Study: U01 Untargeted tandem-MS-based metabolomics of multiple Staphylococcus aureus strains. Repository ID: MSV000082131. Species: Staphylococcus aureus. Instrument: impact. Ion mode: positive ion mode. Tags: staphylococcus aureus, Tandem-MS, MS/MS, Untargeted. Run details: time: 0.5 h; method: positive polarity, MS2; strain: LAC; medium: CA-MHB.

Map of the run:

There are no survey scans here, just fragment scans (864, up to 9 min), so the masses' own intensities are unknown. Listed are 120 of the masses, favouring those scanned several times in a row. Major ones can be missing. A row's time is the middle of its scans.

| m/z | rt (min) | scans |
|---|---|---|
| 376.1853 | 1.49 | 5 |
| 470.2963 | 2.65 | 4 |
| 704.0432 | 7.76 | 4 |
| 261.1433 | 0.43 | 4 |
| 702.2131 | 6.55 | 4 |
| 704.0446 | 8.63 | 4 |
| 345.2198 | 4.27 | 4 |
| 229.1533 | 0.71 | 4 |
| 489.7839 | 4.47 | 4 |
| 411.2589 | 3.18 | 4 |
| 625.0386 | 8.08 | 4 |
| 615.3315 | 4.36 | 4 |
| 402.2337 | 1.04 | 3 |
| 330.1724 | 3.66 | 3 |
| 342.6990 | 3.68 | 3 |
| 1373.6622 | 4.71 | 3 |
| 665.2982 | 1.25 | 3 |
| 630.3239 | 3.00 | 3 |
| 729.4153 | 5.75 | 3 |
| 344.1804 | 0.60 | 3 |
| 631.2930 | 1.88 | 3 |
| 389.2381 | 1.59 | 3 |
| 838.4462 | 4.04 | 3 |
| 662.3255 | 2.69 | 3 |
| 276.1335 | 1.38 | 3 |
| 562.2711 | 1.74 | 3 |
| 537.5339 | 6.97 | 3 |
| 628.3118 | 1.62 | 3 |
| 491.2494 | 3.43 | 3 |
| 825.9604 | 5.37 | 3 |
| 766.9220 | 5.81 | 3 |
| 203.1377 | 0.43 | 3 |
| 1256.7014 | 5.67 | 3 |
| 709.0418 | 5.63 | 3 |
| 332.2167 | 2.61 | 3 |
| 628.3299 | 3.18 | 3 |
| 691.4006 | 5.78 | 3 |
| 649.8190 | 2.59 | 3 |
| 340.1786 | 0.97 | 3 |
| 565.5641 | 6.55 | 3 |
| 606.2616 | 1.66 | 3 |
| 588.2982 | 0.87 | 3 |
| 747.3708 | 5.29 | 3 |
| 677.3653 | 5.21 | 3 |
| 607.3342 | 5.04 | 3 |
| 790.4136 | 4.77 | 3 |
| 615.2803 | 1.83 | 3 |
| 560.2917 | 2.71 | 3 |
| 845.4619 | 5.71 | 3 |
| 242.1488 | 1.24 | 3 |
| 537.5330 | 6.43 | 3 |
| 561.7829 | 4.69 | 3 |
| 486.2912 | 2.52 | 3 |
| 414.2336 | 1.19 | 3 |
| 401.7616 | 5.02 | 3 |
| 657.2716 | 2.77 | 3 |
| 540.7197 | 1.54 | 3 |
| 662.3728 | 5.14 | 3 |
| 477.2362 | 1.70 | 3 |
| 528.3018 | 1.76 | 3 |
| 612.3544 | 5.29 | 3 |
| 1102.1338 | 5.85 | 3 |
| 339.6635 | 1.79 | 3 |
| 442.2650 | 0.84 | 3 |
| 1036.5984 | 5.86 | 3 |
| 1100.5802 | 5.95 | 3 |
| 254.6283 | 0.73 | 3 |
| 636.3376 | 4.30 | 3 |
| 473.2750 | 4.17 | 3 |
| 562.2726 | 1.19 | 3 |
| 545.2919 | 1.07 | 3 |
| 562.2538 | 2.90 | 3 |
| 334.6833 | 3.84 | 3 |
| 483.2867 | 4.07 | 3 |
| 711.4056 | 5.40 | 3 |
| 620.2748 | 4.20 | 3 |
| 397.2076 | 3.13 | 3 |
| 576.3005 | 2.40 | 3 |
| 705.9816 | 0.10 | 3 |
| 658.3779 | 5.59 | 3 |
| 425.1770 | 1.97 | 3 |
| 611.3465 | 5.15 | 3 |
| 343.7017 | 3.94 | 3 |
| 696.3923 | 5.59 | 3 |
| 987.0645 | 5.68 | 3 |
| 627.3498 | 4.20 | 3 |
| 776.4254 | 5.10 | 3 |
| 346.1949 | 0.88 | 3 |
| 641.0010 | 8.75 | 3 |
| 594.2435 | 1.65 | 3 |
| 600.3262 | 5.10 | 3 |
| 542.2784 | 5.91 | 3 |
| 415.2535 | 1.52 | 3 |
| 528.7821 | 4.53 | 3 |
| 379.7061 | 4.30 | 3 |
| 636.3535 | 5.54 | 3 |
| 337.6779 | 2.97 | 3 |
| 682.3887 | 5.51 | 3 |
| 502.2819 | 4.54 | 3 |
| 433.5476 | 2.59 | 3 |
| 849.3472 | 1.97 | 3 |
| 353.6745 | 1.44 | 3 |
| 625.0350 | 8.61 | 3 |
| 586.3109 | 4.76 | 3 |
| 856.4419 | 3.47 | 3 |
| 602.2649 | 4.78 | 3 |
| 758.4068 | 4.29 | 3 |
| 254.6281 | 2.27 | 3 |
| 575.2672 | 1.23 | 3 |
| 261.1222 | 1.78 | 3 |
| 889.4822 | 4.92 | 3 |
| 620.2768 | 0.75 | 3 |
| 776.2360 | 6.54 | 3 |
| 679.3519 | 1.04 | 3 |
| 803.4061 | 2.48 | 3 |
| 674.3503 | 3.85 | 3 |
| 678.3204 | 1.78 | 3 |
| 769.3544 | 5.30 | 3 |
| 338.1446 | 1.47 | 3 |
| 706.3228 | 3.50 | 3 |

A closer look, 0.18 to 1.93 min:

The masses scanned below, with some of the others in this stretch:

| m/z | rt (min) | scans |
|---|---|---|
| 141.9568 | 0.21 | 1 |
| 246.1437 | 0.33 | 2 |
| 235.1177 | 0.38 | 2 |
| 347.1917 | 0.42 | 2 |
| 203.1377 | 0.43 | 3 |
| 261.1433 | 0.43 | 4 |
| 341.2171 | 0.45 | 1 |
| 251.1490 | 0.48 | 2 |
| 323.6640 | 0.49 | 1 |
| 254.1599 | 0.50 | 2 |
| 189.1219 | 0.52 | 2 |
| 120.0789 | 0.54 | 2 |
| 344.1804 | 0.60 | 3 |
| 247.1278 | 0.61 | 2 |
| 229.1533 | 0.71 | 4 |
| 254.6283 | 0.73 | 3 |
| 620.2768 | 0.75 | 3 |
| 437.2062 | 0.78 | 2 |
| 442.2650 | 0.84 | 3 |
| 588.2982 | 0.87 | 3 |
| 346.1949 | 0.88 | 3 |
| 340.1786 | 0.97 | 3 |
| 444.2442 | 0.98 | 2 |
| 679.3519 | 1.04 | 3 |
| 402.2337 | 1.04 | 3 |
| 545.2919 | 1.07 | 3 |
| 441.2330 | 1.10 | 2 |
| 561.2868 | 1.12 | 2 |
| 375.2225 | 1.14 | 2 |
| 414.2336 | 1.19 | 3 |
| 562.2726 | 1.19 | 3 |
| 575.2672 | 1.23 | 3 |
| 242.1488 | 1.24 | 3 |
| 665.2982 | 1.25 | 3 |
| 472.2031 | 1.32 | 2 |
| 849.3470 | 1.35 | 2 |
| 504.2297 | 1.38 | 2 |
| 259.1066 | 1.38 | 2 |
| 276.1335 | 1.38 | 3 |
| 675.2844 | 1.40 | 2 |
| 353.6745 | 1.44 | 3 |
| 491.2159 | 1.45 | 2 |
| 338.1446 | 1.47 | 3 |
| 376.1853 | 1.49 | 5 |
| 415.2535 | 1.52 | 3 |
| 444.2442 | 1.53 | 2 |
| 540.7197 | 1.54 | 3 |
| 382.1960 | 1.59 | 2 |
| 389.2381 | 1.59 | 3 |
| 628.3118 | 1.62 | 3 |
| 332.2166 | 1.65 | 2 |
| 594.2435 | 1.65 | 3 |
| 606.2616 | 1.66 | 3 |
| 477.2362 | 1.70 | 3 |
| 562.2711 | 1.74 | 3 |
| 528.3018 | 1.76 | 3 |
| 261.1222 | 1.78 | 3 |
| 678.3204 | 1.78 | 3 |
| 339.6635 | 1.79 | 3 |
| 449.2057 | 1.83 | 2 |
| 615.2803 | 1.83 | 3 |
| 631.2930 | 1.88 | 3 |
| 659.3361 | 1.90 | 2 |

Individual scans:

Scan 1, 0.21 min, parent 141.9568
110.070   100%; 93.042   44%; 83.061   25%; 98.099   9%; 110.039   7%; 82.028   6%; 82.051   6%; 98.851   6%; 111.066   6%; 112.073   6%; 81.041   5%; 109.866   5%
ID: No confident formula. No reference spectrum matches.

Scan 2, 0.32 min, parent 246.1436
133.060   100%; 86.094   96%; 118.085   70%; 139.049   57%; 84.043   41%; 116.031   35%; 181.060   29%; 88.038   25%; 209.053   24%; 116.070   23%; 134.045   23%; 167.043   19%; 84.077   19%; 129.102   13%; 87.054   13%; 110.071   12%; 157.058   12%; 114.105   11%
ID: C10H20N3O4+; most likely C10H19N3O4 as [M+H]+. No structure assigned. Class: Carboxylic acids and derivatives. A better scan would help confirm this.
Fragment ions:
134.045 = C4H8NO4+ (loss of C6H12N2)
133.060 = C4H9N2O3+ (loss of C6H11NO)
129.102 = C6H13N2O+ (loss of C4H7NO3)
118.085 = C5H12NO2+ (loss of C5H8N2O2)
116.070 = C5H10NO2+ (loss of C5H10N2O2)
110.071 = C5H8N3+ (loss of C5H12O4)
88.038 = C3H6NO2+ (loss of C7H14N2O2)
87.054 = C3H7N2O+ (loss of C7H13NO3)
84.043 = C4H6NO+ (loss of C6H14N2O3)
Possible structures for C10H19N3O4 [M+H]+ (probability):
0.14 Ile-Asn, CCC(C)C(N)C(=O)NC(CC(N)=O)C(=O)O
0.07 leucylasparagine, CC(C)CC(N)C(=O)NC(CC(N)=O)C(=O)O
0.79 other

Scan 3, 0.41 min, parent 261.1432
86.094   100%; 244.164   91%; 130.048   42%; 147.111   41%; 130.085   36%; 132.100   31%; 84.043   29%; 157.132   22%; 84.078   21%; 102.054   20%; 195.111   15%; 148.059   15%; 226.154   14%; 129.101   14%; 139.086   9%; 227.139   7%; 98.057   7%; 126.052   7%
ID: C11H21N2O5+; most likely C11H20N2O5 as [M+H]+. No structure assigned.

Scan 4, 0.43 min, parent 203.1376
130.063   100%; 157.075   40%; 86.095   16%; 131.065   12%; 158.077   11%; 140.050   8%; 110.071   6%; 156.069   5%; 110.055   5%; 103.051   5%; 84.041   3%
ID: Tentative composition C9H19N2O3+. A better scan would help confirm this.
Fragment ions:
103.051 = C3H7N2O2+ (loss of C6H12O)
86.095 = C5H12N+ (loss of C4H7NO3)
Possible structures for C9H18N2O3 [M+H]+ (probability):
0.12 Leu-ala, CC(C)CC(N)C(=O)NC(C)C(=O)O
0.06 Ala-Ile, CCC(C)C(NC(=O)C(C)N)C(=O)O
0.82 other

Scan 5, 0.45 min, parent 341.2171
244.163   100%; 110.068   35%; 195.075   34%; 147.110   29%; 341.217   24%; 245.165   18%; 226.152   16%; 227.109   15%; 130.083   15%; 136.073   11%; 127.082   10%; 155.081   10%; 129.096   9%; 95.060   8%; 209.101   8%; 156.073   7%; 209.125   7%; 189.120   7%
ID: [M+H]+ of C16H28N4O4; probably prolylprolyllysine, NCCCCC(NC(=O)C1CCCN1C(=O)C1CCCN1)C(=O)O or a near isomer.
Fragment ions:
341.217 = C16H29N4O4+ precursor
244.163 = C11H22N3O3+ (loss of C5H7NO)
226.152 = C11H20N3O2+ (loss of C5H9NO2)
209.125 = C6H17N4O4+ (loss of C10H12)
209.101 = C9H13N4O2+ (loss of C7H16O2)
195.075 = C9H11N2O3+ (loss of C7H18N2O)
155.081 = C7H11N2O2+ (loss of C9H18N2O2)
95.060 = C5H7N2+
Possible structures for C16H28N4O4 [M+H]+ (probability):
0.24 prolylprolyllysine, NCCCCC(NC(=O)C1CCCN1C(=O)C1CCCN1)C(=O)O
0.76 other

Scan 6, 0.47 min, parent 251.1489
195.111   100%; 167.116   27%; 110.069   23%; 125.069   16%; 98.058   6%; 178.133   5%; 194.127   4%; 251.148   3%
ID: C12H19N4O2+; most likely C12H18N4O2 as [M+H]+. No structure assigned. Class: Carboxylic acids and derivatives.
Fragment ions:
251.148 = C12H19N4O2+ precursor
195.111 = C10H15N2O2+ (loss of C2H4N2)
194.127 = C10H16N3O+ (loss of C2H3NO)
178.133 = C10H16N3+ (loss of C2H3NO2)
167.116 = C9H15N2O+ (loss of C3H4N2O)
Possible structures for C12H18N4O2 [M+H]+ (probability):
0.37 Cyclo(histidyl-leucyl), CC(C)CC1NC(=O)C(Cc2cnc[nH]2)NC1=O
0.63 other

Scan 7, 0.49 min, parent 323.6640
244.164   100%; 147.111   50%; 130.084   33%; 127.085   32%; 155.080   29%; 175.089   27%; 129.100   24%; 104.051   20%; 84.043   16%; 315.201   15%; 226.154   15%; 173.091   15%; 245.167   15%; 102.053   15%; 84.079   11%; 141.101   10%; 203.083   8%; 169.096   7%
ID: By mass alone: 84.079 C5H10N+. No confident formula. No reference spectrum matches.

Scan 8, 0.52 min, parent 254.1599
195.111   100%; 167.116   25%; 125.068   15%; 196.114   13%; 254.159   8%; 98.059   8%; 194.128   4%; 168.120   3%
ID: Tentatively Verpacamide A, NC(N)=NCCCC1NC(=O)C2CCCN2C1=O or a related isomer (C11H19N5O2, [M+H]+). Class: Carboxylic acids and derivatives.
Fragment ions:
254.159 = C11H20N5O2+ precursor
195.111 = C10H15N2O2+ (loss of CH5N3)
194.128 = C10H16N3O+ (loss of CH4N2O)
167.116 = C9H15N2O+ (loss of C2H5N3O)
98.059 = C5H8NO+ (loss of C6H12N4O)

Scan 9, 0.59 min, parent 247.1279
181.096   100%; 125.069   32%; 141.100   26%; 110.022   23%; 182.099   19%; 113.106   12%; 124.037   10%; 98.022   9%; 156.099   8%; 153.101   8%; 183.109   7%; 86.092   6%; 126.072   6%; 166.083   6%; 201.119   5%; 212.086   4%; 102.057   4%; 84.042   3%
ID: Tentatively aspartylleucine, CC(C)CC(NC(=O)C(N)CC(=O)O)C(=O)O or a related isomer (C10H18N2O5, [M+H]+). Class: Carboxylic acids and derivatives.
Fragment ions:
181.096 = C9H13N2O2+
153.101 = C8H13N2O+ (loss of C2H6O4)
141.100 = C7H13N2O+ (loss of C3H6O4)
125.069 = C6H9N2O+ (loss of C4H10O4)
113.106 = C6H13N2+ (loss of C4H6O5)
110.022 = C5H4NO2+
98.022 = C4H4NO2+ (loss of C6H15NO3)

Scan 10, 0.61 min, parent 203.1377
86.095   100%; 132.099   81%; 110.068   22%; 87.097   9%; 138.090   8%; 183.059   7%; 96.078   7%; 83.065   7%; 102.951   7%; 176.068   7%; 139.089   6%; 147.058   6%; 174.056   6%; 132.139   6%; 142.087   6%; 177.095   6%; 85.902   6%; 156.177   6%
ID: C9H19N2O3+; most likely C9H18N2O3 as [M+H]+. No structure assigned.

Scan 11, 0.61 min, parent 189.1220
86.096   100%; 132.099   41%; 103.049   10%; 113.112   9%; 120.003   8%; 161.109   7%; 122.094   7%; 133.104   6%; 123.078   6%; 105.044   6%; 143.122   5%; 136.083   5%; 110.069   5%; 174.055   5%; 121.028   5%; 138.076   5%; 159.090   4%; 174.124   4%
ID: C8H17N2O3+; most likely C8H16N2O3 as [M+H]+. No structure assigned. Class: Carboxylic acids and derivatives. A better scan would help confirm this.
Fragment ions:
105.044 = C6H5N2+
103.049 = C3H7N2O2+ (loss of C5H10O)
86.096 = C5H12N+ (loss of C3H5NO3)
Possible structures for C8H16N2O3 [M+H]+ (probability):
0.35 Gly-Leu, CC(C)CC(NC(=O)CN)C(=O)O
0.65 other

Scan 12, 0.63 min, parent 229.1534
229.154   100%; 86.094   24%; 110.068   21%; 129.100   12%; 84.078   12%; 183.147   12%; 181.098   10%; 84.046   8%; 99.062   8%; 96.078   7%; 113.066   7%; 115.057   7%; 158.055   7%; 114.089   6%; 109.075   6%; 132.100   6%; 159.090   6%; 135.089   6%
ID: The ion is C11H21N2O3+. A better scan would help confirm this.

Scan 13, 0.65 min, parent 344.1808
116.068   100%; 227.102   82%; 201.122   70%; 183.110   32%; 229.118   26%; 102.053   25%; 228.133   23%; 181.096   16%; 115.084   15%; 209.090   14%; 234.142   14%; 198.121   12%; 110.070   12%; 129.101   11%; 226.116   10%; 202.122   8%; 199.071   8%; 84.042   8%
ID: C15H26N3O6+; most likely C15H25N3O6 as [M+H]+. No structure assigned. Class: Carboxylic acids and derivatives.
Fragment ions:
234.142 = C9H20N3O4+ (loss of C6H6O2)
229.118 = C10H17N2O4+ (loss of C5H9NO2)
228.133 = C10H18N3O3+ (loss of C5H8O3)
227.102 = C10H15N2O4+ (loss of C5H11NO2)
226.116 = C10H16N3O3+ (loss of C5H10O3)
209.090 = C10H13N2O3+ (loss of C5H13NO3)
202.122 = C13H16NO+
201.122 = C9H17N2O3+ (loss of C6H9NO3)
199.071 = C8H11N2O4+ (loss of C7H15NO2)
183.110 = C9H15N2O2+ (loss of C6H11NO4)
181.096 = C9H13N2O2+ (loss of C6H13NO4)
129.101 = C6H13N2O+
110.070 = C5H8N3+
102.053 = C4H8NO2+
Possible structures for C15H25N3O6 [M+H]+ (probability):
0.47 Glu-Val-Pro, CC(C)C(NC(=O)C(N)CCC(=O)O)C(=O)N1CCCC1C(=O)O
0.03 Val-Glu-Pro, CC(C)C(N)C(=O)NC(CCC(=O)O)C(=O)N1CCCC1C(=O)O
0.50 other

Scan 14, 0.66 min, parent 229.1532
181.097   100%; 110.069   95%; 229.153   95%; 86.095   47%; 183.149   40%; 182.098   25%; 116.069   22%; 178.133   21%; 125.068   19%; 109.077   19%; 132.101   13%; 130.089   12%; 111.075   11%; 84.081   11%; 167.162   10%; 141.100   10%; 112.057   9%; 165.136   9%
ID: C11H21N2O3+; most likely C11H20N2O3 as [M+H]+. No structure assigned. A better scan would help confirm this.
Fragment ions:
229.153 = C11H21N2O3+ precursor
183.149 = C10H19N2O+ (loss of CH2O2)
181.097 = C9H13N2O2+
132.101 = C6H14NO2+ (loss of C5H7NO)
116.069 = C5H10NO2+ (loss of C6H11NO)
86.095 = C5H12N+ (loss of C6H9NO3)
84.081 = C5H10N+ (loss of C6H11NO3)

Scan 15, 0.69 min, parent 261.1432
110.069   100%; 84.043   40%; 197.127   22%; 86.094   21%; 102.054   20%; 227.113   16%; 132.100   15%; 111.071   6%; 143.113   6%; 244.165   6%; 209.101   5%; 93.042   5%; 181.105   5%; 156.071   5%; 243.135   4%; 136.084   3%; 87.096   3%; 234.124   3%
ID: The ion is C11H21N2O5+. A better scan would help confirm this.

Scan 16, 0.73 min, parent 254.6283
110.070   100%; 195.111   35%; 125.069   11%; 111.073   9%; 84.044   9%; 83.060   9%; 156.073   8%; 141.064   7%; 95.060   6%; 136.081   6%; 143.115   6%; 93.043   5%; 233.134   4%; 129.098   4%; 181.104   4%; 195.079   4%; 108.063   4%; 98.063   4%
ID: No confident formula. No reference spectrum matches.

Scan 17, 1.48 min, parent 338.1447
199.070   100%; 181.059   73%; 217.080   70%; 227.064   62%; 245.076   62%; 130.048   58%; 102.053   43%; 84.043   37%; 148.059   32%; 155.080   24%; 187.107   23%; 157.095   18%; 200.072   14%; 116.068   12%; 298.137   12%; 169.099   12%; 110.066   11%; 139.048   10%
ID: No confident formula. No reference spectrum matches.

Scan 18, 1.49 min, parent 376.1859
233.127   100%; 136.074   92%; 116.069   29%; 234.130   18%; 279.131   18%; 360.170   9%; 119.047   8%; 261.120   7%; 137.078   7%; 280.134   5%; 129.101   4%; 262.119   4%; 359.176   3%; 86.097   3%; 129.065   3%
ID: Tentatively Pro-Tyr-Pro, O=C(NC(Cc1ccc(O)cc1)C(=O)N1CCCC1C(=O)O)C1CCCN1 or a related isomer (C19H25N3O5, [M+H]+).
Fragment ions:
279.131 = C14H19N2O4+ (loss of C5H7NO)
261.120 = C14H17N2O3+ (loss of C5H9NO2)
233.127 = C13H17N2O2+ (loss of C6H9NO3)
129.101 = C6H13N2O+
116.069 = C5H10NO2+

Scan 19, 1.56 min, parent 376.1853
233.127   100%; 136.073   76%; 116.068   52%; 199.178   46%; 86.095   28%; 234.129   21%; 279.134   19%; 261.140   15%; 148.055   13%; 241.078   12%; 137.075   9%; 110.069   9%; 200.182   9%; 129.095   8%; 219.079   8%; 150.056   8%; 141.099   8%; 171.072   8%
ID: Tentatively Pro-Tyr-Pro, O=C(NC(Cc1ccc(O)cc1)C(=O)N1CCCC1C(=O)O)C1CCCN1 or a related isomer (C19H25N3O5, [M+H]+). A better scan would help confirm this.
Fragment ions:
279.134 = C14H19N2O4+ (loss of C5H7NO)
261.140 = C18H17N2+
233.127 = C13H17N2O2+ (loss of C6H9NO3)
219.079 = C16H11O+

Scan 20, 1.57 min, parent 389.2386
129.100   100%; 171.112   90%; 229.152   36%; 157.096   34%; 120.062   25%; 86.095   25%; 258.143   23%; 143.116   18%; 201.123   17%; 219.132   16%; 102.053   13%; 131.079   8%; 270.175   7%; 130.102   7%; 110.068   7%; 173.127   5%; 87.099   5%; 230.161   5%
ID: C17H33N4O6+; most likely C17H32N4O6 as [M+H]+. No structure assigned. Class: Polypeptides.
Fragment ions:
258.143 = C11H20N3O4+ (loss of C6H13NO2)
229.152 = C11H21N2O3+ (loss of C6H12N2O3)
219.132 = C9H19N2O4+ (loss of C8H14N2O2)
201.123 = C9H17N2O3+ (loss of C8H16N2O3)
173.127 = C8H17N2O2+
171.112 = C8H15N2O2+
157.096 = C7H13N2O2+
86.095 = C5H12N+
Possible structures for C17H32N4O6 [M+H]+ (probability):
0.07 CC(C)CC(N)C(=O)NCC(=O)NC(C(=O)NC(C(=O)O)C(C)O)C(C)C (in silico)
0.06 CCC(C)C(N)C(=O)NCC(=O)NC(C(=O)NC(C(=O)O)C(C)O)C(C)C (in silico)
0.87 other

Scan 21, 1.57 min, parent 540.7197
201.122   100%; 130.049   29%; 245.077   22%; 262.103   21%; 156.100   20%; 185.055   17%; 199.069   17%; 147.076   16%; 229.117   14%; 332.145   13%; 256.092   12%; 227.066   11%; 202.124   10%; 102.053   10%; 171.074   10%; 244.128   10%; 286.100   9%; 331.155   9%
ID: By mass alone: 130.049 C5H8NO3+, 102.053 C4H8NO2+. No confident formula. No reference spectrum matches.

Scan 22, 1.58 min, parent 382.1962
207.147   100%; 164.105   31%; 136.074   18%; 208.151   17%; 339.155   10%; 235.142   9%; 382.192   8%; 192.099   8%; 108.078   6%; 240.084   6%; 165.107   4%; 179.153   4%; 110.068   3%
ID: Tentative composition C18H28N3O6+.
Fragment ions:
382.192 = C18H28N3O6+ precursor
339.155 = C16H23N2O6+ (loss of C2H5N)
240.084 = C11H14NO5+ (loss of C7H14N2O)
235.142 = C13H19N2O2+ (loss of C5H9NO4)
207.147 = C12H19N2O+ (loss of C6H9NO5)
192.099 = C11H14NO2+ (loss of C7H14N2O4)
164.105 = C10H14NO+
136.074 = C8H10NO+

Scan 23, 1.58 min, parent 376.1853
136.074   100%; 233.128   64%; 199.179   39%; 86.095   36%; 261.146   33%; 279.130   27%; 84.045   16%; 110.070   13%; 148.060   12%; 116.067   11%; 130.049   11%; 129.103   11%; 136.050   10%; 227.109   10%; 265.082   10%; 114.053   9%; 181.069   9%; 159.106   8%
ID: Tentatively Pro-Tyr-Pro, O=C(NC(Cc1ccc(O)cc1)C(=O)N1CCCC1C(=O)O)C1CCCN1 or a related isomer (C19H25N3O5, [M+H]+). A better scan would help confirm this.
Fragment ions:
265.082 = C12H13N2O5+ (loss of C7H13N)
233.128 = C13H17N2O2+ (loss of C6H9NO3)
148.060 = C5H10NO4+
136.050 = C6H6N3O+
130.049 = C5H8NO3+
129.103 = C6H13N2O+
114.053 = C5H8NO2+
110.070 = C5H8N3+
86.095 = C5H12N+
84.045 = C4H6NO+

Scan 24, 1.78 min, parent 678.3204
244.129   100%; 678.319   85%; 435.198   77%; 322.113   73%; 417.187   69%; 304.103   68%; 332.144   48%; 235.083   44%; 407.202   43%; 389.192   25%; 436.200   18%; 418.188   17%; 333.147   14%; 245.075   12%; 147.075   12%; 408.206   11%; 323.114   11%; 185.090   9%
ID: Tentative composition C29H44N9O10+.
Fragment ions:
678.319 = C29H44N9O10+ precursor
147.075 = C5H11N2O3+

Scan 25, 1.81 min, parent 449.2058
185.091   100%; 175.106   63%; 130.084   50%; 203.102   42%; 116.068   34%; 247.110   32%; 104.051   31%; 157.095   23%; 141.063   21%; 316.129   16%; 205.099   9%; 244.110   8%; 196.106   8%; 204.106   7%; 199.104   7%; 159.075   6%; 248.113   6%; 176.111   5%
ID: Tentatively CSCCC(NC(=O)C(NC(=O)C(N)C(C)O)C(C)O)C(=O)N1CCCC1C(=O)O or a related isomer (C18H32N4O7S, [M+H]+). Class: Carboxylic acids and derivatives.
Fragment ions:
247.110 = C10H19N2O3S+
203.102 = C8H15N2O4+
199.104 = C4H15N4O5+
196.106 = C9H14N3O2+
185.091 = C8H13N2O3+
175.106 = C7H15N2O3+
159.075 = C6H11N2O3+
157.095 = C7H13N2O2+

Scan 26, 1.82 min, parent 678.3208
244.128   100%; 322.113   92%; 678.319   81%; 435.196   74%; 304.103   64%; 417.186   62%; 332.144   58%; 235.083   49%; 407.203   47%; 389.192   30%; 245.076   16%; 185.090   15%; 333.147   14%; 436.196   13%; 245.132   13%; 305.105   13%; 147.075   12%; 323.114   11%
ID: Tentative composition C29H44N9O10+.
Fragment ions:
678.319 = C29H44N9O10+ precursor
147.075 = C5H11N2O3+

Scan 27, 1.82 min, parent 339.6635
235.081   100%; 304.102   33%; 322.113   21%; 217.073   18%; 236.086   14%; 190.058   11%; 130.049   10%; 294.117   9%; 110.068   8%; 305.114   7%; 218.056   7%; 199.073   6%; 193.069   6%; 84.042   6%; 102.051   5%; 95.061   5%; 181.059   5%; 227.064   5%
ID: By mass alone: 130.049 C5H8NO3+, 95.061 C5H7N2+. No confident formula. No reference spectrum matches.

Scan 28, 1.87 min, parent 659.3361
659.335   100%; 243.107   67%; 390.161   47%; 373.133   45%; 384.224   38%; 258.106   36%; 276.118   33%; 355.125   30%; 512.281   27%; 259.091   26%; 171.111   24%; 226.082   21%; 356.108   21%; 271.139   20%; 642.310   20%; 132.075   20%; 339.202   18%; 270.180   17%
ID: C27H47N8O11+; most likely C27H46N8O11 as [M+H]+. No structure assigned.
Fragment ions:
659.335 = C27H47N8O11+ precursor
642.310 = C27H44N7O11+ (loss of NH3)
373.133 = C14H21N4O8+
270.180 = C13H24N3O3+
171.111 = C8H15N2O2+
Possible structures for C27H46N8O11 [M+H]+ (probability):
0.16 CCC(C)C(N)C(=O)NCC(=O)NC(C(=O)NC(CC(N)=O)C(=O)NC(CCC(N)=O)C(=O)NC(CCC(=O)O)C(=O)O)C(C)C (in silico)
0.84 other

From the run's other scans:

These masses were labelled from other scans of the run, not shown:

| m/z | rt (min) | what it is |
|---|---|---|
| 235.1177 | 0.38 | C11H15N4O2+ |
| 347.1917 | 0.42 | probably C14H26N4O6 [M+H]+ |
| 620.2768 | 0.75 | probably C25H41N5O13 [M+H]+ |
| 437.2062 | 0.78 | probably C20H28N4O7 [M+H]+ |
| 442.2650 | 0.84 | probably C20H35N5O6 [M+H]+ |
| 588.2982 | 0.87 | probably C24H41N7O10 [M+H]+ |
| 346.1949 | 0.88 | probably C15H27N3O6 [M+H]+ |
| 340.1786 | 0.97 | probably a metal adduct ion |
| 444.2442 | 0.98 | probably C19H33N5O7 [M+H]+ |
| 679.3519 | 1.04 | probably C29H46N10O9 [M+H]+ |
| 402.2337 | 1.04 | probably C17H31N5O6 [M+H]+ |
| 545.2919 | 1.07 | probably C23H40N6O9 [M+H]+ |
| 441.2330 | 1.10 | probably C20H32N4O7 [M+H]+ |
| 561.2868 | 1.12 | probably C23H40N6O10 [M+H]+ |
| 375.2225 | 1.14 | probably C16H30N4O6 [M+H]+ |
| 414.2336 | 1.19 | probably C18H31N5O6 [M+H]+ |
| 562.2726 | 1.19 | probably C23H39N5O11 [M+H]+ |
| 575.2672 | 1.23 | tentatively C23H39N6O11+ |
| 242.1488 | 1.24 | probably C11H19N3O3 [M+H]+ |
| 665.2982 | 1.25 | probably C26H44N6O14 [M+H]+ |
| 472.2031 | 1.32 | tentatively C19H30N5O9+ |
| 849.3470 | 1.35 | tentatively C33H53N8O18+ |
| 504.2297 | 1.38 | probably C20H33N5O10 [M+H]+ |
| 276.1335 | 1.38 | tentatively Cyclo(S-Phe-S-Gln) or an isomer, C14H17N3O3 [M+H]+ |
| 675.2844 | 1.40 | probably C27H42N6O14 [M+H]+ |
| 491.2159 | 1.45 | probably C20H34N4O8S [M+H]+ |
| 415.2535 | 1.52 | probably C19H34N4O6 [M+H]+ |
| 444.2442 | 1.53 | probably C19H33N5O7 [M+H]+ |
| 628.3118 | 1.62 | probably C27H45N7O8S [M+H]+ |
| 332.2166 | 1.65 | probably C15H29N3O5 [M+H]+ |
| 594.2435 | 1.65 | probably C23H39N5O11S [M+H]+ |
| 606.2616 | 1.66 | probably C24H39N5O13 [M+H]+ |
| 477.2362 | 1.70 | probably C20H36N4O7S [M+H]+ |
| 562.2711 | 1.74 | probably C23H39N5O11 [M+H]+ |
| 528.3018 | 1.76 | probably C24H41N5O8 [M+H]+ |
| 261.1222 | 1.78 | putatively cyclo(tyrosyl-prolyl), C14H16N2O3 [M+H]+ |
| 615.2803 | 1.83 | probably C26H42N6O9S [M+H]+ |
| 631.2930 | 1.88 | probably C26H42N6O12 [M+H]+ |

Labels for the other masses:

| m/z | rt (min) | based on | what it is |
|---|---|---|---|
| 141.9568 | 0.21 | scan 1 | unassigned |
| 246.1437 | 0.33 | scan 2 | probably C10H19N3O4 [M+H]+ |
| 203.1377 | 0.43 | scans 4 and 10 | probably C9H18N2O3 [M+H]+ |
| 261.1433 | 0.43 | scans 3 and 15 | probably C11H20N2O5 [M+H]+ |
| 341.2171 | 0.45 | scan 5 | likely prolylprolyllysine or an isomer, C16H28N4O4 [M+H]+ |
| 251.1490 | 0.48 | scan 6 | probably C12H18N4O2 [M+H]+ |
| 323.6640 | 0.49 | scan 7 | unassigned |
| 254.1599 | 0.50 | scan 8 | tentatively Verpacamide A or an isomer, C11H19N5O2 [M+H]+ |
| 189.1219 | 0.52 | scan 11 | probably C8H16N2O3 [M+H]+ |
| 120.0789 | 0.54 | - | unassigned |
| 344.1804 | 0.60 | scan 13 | probably C15H25N3O6 [M+H]+ |
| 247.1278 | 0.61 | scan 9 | tentatively aspartylleucine or an isomer, C10H18N2O5 [M+H]+ |
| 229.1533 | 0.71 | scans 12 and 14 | probably C11H20N2O3 [M+H]+ |
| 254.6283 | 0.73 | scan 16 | unassigned |
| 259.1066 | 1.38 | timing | probably [M+H-NH3]+ of the molecule that gives 276.1335 (tentatively Cyclo(S-Phe-S-Gln) or an isomer) |
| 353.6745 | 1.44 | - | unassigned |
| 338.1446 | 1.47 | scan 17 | unassigned |
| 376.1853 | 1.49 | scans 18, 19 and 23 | tentatively Pro-Tyr-Pro or an isomer, C19H25N3O5 [M+H]+ |
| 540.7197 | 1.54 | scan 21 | unassigned |
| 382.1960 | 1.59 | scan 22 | tentatively C18H28N3O6+ |
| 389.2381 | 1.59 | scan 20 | probably C17H32N4O6 [M+H]+ |
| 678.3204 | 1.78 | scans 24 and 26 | tentatively C29H44N9O10+ |
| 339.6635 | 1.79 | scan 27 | unassigned |
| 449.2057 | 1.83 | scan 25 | tentatively CSCCC(NC(=O)C(NC(=O)C(N)C(C)O)C(C)O)C(=O)N1CCCC1C(=O)O or an isomer, C18H32N4O7S [M+H]+ |
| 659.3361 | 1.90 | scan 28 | probably C27H46N8O11 [M+H]+ |

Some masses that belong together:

- At 1.38 min, 2 masses probably come from one molecule, tentatively Cyclo(S-Phe-S-Gln) or an isomer (C14H17N3O3): 276.1335 [M+H]+ and 259.1066 [M+H-NH3]+.